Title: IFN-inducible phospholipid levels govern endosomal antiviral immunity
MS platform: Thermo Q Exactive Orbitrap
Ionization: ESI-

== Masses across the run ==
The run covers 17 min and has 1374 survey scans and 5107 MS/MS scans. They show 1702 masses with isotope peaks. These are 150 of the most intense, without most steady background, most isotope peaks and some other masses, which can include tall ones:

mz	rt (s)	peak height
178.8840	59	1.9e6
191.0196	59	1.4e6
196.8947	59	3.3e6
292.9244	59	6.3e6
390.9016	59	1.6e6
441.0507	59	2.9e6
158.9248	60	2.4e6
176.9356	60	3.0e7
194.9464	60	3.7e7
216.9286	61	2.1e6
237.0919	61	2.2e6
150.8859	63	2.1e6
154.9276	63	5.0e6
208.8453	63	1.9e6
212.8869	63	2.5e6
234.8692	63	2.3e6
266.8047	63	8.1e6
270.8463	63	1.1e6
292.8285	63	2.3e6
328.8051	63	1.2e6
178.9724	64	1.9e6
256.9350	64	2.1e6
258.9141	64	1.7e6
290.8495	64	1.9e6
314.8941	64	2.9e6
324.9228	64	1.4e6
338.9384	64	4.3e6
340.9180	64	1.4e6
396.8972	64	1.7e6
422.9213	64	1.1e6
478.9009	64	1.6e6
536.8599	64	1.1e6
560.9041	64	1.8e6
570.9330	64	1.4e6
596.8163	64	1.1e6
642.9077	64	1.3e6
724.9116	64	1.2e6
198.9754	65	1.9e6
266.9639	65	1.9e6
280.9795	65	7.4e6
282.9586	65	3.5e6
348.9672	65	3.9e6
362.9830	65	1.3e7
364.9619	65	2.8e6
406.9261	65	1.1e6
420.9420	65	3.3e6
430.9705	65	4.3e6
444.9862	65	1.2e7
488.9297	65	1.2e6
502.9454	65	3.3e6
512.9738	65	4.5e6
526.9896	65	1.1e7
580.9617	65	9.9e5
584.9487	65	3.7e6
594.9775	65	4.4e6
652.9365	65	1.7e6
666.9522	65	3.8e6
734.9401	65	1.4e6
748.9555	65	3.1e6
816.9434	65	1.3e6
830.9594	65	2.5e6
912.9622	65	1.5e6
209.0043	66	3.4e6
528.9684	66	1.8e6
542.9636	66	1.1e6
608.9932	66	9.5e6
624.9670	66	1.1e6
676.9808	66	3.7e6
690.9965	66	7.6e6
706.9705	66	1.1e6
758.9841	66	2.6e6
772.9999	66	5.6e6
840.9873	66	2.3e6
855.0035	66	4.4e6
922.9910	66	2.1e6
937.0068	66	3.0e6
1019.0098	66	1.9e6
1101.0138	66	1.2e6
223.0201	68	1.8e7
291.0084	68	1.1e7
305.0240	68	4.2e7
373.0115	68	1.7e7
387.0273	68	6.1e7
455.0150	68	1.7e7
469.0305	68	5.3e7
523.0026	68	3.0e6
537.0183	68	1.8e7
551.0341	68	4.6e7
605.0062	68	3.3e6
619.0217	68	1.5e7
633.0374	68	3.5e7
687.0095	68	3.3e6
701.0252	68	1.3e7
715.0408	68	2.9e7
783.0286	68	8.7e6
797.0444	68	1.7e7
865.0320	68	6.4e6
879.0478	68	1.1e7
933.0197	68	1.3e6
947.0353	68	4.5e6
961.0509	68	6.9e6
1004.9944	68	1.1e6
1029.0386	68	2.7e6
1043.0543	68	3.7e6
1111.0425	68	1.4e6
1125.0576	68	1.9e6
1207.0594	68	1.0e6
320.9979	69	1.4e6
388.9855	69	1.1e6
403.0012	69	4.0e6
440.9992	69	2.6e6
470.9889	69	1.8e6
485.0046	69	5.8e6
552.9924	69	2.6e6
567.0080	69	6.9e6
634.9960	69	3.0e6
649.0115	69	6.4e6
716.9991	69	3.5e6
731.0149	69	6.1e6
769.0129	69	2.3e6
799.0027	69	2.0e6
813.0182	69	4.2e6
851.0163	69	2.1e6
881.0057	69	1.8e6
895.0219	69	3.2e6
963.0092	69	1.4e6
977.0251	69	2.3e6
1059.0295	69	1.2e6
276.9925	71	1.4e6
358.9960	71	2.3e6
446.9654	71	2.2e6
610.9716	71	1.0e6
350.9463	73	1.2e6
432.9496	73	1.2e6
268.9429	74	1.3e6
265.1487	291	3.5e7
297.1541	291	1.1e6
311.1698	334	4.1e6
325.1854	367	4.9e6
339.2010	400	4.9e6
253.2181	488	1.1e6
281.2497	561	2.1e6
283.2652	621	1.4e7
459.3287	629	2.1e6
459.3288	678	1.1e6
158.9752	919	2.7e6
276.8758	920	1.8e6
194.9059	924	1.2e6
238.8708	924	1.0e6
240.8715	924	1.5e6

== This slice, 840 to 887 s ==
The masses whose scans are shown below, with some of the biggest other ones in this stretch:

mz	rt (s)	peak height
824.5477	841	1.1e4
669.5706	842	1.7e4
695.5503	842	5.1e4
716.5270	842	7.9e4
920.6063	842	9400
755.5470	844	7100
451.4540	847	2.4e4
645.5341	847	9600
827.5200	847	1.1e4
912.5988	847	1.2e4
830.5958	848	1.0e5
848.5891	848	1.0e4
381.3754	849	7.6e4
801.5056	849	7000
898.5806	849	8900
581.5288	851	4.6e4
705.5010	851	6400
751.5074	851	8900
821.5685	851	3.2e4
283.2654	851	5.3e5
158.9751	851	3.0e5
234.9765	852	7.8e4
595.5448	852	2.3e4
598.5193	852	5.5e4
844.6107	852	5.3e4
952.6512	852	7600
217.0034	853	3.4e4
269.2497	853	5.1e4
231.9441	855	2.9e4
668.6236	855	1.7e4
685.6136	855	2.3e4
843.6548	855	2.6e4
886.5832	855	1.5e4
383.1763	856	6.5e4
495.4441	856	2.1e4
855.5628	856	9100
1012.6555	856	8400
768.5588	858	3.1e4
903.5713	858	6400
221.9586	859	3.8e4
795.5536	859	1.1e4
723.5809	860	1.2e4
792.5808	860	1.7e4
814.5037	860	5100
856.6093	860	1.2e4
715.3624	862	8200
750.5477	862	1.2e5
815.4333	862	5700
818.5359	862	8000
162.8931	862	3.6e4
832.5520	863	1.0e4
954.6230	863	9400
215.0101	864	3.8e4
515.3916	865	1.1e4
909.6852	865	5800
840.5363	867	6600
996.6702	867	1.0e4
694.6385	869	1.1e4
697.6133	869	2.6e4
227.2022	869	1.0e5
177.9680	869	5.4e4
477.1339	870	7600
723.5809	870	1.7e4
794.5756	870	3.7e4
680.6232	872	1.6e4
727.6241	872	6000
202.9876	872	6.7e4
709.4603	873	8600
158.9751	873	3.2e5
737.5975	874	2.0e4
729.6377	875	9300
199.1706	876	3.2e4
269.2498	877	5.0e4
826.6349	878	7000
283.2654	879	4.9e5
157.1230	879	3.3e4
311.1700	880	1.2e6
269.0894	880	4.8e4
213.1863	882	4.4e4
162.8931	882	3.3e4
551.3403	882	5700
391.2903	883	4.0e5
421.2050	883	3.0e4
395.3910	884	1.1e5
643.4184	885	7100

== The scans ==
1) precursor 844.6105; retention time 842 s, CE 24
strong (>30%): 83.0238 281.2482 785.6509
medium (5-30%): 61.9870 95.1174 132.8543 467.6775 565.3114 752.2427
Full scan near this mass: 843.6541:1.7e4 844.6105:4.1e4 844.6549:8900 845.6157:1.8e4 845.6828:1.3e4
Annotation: Composition C46H87NO10P-; not identified further.

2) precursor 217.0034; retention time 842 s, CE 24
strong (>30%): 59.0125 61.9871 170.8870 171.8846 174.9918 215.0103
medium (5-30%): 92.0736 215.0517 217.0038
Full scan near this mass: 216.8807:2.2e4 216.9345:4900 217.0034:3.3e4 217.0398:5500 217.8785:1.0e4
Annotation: Mass differences fit C2H2O to 174.9918. The spectrum may be mixed.

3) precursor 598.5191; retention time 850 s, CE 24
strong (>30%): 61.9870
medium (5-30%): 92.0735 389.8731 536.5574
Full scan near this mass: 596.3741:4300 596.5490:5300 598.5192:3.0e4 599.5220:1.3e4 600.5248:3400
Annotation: Likely inorganic or metal-containing ion.

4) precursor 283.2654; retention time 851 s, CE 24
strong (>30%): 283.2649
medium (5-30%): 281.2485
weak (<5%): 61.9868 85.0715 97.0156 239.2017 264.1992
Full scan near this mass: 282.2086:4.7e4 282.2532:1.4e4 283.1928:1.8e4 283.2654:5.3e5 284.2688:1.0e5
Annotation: Composition C18H35O2-; not identified further.

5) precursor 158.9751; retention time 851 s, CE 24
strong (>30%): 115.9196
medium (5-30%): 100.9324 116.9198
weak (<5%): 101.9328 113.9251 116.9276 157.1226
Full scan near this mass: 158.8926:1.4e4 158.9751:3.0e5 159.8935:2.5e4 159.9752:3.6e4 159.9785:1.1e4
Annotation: Likely inorganic or metal-containing ion.

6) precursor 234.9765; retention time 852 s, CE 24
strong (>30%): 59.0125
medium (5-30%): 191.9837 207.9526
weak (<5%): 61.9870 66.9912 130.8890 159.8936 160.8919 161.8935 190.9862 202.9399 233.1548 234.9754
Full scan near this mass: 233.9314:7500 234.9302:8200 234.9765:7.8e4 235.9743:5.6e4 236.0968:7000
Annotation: Formula candidates: C6H4ClN2O6-, score 0.75.

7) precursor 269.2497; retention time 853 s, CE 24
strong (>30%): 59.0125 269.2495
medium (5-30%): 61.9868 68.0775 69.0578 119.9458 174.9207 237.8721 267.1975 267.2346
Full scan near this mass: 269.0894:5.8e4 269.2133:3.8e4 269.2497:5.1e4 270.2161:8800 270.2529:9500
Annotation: Composition C17H33O2-; not identified further.
Peak formulas, by exact mass: 59.0125: C2H3O2-; 269.2495: C17H33O2- (precursor)

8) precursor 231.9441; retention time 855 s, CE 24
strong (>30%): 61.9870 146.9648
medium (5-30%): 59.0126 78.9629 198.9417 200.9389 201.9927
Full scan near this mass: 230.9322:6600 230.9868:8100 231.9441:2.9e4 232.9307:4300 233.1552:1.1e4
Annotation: Likely inorganic or metal-containing ion.

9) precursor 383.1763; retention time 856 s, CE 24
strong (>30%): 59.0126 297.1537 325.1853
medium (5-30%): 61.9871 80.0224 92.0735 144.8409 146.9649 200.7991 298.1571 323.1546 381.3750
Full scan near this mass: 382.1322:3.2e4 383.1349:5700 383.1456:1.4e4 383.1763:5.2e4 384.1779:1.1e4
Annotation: Mass differences fit C2H4O2 to 323.1546. Formula candidates: C17H27N4O4S-, score 0.11.

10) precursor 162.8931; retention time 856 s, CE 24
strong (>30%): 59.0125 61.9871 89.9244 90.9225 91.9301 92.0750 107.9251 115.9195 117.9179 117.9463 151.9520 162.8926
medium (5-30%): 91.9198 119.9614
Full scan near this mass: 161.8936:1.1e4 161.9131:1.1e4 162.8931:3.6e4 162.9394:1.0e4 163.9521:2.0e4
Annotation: Likely inorganic or metal-containing ion.

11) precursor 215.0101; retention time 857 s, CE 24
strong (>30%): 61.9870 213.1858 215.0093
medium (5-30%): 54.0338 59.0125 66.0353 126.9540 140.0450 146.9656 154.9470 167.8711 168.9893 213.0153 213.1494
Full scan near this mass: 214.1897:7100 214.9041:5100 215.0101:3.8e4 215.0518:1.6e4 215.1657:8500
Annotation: Unassigned. The spectrum may be mixed.

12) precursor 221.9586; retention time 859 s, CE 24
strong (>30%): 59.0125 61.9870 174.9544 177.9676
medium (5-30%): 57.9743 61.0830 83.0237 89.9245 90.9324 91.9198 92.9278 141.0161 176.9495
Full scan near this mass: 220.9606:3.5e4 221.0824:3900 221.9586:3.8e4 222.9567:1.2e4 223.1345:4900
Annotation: Likely inorganic or metal-containing ion.

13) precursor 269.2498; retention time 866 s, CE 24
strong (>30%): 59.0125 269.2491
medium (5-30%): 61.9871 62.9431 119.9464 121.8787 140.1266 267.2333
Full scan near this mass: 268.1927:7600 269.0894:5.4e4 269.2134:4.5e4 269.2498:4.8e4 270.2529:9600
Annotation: Composition C17H33O2-; not identified further.
Peak formulas, by exact mass: 59.0125: C2H3O2-; 269.2491: C17H33O2- (precursor)

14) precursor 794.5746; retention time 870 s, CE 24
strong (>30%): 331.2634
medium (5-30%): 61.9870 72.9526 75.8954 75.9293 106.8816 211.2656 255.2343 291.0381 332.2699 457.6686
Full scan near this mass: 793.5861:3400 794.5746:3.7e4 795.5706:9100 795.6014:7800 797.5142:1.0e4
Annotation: Composition C45H81NO8P-; not identified further. Likely class: Glycerophospholipids. A better scan would help confirm this.
Peak formulas, by exact mass: 255.2343: C16H31O2-; 331.2634: C22H35O2-

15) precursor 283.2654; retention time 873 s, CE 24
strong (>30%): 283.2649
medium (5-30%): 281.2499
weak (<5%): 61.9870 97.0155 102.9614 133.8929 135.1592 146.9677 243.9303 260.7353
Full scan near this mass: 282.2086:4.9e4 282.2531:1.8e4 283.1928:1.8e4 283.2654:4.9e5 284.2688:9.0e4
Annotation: Composition C18H35O2-; not identified further. A better scan would help confirm this.

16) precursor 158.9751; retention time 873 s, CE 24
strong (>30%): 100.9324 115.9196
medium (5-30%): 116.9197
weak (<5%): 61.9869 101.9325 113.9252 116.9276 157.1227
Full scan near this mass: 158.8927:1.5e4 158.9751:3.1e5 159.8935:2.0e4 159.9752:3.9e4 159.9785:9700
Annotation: Likely inorganic or metal-containing ion.

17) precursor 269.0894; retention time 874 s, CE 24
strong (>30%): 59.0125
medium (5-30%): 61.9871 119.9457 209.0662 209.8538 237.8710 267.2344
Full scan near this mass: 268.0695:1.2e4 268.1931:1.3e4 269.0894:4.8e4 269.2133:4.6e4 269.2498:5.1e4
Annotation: Formula candidates: C9H17O9-, score 0.17. The spectrum may be mixed.

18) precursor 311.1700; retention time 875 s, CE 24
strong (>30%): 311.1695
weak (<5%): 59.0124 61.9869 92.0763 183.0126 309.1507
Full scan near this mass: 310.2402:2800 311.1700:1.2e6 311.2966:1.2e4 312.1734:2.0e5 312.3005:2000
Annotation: Tentative composition C17H27O3S-. A better scan would help confirm this.

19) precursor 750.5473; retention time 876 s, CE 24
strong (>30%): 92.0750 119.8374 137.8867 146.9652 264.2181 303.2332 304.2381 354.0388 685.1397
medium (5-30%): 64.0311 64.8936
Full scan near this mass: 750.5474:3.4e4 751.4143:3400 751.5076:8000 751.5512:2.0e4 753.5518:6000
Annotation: Composition C43H77NO7P-; not identified further. A better scan would help confirm this.

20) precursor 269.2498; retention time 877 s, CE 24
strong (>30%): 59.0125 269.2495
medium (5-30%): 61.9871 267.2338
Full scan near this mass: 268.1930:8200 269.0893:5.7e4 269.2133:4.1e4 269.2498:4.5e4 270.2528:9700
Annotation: Composition C17H33O2-; not identified further.
Peak formulas, by exact mass: 59.0125: C2H3O2-; 269.2495: C17H33O2- (precursor)

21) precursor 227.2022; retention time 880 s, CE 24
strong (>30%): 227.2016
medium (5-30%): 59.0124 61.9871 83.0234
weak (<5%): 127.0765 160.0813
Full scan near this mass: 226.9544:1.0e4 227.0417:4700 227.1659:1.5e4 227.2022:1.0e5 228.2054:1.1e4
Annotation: Tentative composition C14H27O2-. May be an in-source fragment.

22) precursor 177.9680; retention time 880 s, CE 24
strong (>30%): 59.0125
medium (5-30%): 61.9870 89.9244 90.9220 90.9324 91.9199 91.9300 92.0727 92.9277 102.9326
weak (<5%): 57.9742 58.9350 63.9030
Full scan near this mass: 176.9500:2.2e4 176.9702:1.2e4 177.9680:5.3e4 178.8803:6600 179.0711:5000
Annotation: Likely inorganic or metal-containing ion.

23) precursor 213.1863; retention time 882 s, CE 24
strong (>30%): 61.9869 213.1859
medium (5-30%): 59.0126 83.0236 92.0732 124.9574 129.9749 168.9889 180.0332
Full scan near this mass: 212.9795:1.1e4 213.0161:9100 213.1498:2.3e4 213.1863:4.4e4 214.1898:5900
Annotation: Unknown. The spectrum may be mixed.

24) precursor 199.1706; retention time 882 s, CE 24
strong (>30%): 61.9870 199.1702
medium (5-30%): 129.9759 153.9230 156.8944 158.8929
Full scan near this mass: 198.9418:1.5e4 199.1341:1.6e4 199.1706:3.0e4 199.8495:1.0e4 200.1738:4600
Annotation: Likely inorganic or metal-containing ion. The spectrum may be mixed.

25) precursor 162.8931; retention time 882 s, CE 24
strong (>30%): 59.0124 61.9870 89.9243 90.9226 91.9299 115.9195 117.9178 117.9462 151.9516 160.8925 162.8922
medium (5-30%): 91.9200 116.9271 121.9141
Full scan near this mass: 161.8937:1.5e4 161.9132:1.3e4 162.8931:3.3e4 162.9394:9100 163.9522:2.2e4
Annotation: Likely inorganic or metal-containing ion.

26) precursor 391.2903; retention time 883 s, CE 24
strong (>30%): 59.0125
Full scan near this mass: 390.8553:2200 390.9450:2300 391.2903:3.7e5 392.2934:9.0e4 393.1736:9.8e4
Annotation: Formula candidates: C21H43O4S-, score 0.23.

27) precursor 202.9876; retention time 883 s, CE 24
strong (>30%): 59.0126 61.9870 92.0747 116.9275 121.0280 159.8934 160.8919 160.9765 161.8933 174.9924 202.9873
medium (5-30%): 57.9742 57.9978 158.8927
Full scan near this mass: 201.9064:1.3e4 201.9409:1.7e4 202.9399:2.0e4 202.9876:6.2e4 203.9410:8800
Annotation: Likely inorganic or metal-containing ion. A better scan would help confirm this.

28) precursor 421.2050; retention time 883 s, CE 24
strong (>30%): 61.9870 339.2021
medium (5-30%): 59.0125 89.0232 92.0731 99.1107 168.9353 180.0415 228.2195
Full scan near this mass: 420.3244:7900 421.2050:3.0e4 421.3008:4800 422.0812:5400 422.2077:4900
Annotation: Unknown.

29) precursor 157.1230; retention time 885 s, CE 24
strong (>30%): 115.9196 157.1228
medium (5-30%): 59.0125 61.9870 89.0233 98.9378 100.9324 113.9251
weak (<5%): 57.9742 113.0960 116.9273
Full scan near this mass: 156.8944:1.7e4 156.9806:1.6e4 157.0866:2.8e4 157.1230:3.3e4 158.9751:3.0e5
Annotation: Tentative composition C9H17O2-. Some main peaks are unassigned, so the spectrum may be mixed. The spectrum may be mixed.

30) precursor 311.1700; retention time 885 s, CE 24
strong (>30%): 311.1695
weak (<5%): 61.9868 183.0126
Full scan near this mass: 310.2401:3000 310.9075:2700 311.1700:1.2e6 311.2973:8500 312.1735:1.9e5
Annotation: Tentative composition C17H27O3S-. A better scan would help confirm this.
Peak formulas, by exact mass: 183.0126: C8H7O3S-; 311.1695: C17H27O3S- (precursor)

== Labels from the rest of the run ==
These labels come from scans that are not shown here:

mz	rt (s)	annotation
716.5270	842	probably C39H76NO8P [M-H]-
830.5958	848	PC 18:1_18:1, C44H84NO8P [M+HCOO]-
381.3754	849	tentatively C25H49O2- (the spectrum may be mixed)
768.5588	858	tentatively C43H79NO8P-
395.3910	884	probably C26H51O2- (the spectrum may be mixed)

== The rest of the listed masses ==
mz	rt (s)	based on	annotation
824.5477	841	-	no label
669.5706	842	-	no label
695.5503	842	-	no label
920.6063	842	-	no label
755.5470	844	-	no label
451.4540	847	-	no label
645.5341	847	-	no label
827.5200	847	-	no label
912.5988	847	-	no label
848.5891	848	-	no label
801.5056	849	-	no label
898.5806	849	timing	probably [M+HCOO+HCOONa]- of the molecule that gives 830.5958 (PC 18:1_18:1)
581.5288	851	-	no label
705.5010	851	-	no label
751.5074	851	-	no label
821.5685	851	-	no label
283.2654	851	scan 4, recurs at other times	probably C18H35O2- (perhaps background, or a peak's tail)
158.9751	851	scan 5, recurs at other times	probably an inorganic or metal-containing ion (perhaps background, or a peak's tail)
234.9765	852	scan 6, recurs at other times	no label (perhaps background, or a peak's tail)
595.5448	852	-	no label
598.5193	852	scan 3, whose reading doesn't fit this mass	no label
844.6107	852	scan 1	probably C46H87NO10P-
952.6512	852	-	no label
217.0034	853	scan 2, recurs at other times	no label (perhaps background, or a peak's tail)
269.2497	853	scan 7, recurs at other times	C17H33O2- (perhaps background, or a peak's tail)
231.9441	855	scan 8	probably an inorganic or metal-containing ion
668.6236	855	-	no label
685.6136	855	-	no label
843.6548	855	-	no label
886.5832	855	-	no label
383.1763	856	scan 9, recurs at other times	no label (perhaps background, or a peak's tail)
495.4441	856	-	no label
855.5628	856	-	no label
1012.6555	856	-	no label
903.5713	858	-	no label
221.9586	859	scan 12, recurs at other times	probably an inorganic or metal-containing ion (perhaps background, or a peak's tail)
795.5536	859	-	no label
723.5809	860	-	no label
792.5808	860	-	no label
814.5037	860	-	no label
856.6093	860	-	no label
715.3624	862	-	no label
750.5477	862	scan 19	probably C43H77NO7P-
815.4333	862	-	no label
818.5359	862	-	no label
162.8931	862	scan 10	probably an inorganic or metal-containing ion
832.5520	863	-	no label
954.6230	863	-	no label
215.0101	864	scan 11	no label
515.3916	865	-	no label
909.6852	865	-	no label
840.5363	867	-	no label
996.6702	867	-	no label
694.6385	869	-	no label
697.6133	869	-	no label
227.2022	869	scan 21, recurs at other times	tentatively C14H27O2- (perhaps background, or a peak's tail)
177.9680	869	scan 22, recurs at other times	probably an inorganic or metal-containing ion (perhaps background, or a peak's tail)
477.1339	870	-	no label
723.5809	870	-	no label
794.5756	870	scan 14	probably C45H81NO8P-
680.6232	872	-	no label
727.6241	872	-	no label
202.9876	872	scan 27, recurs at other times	probably an inorganic or metal-containing ion (perhaps background, or a peak's tail)
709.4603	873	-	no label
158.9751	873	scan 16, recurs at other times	probably an inorganic or metal-containing ion (perhaps background, or a peak's tail)
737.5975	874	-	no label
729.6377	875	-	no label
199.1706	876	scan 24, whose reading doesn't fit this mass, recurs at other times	no label (perhaps background, or a peak's tail)
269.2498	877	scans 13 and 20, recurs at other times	C17H33O2- (perhaps background, or a peak's tail)
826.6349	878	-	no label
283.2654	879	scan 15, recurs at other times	probably C18H35O2- (perhaps background, or a peak's tail)
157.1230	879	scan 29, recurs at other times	tentatively C9H17O2- (the spectrum may be mixed) (perhaps background, or a peak's tail)
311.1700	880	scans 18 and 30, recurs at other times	tentatively C17H27O3S- (perhaps background, or a peak's tail)
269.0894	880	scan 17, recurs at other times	no label (perhaps background, or a peak's tail)
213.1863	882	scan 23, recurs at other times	no label (perhaps background, or a peak's tail)
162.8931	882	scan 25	probably an inorganic or metal-containing ion
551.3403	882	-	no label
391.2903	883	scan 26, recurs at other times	no label (perhaps background, or a peak's tail)
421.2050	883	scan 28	no label
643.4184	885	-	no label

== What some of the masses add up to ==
- At 848 s, 2 masses probably come from one molecule, PC 18:1_18:1 (C44H84NO8P): 830.5958 [M+HCOO]- and 898.5806 [M+HCOO+HCOONa]-.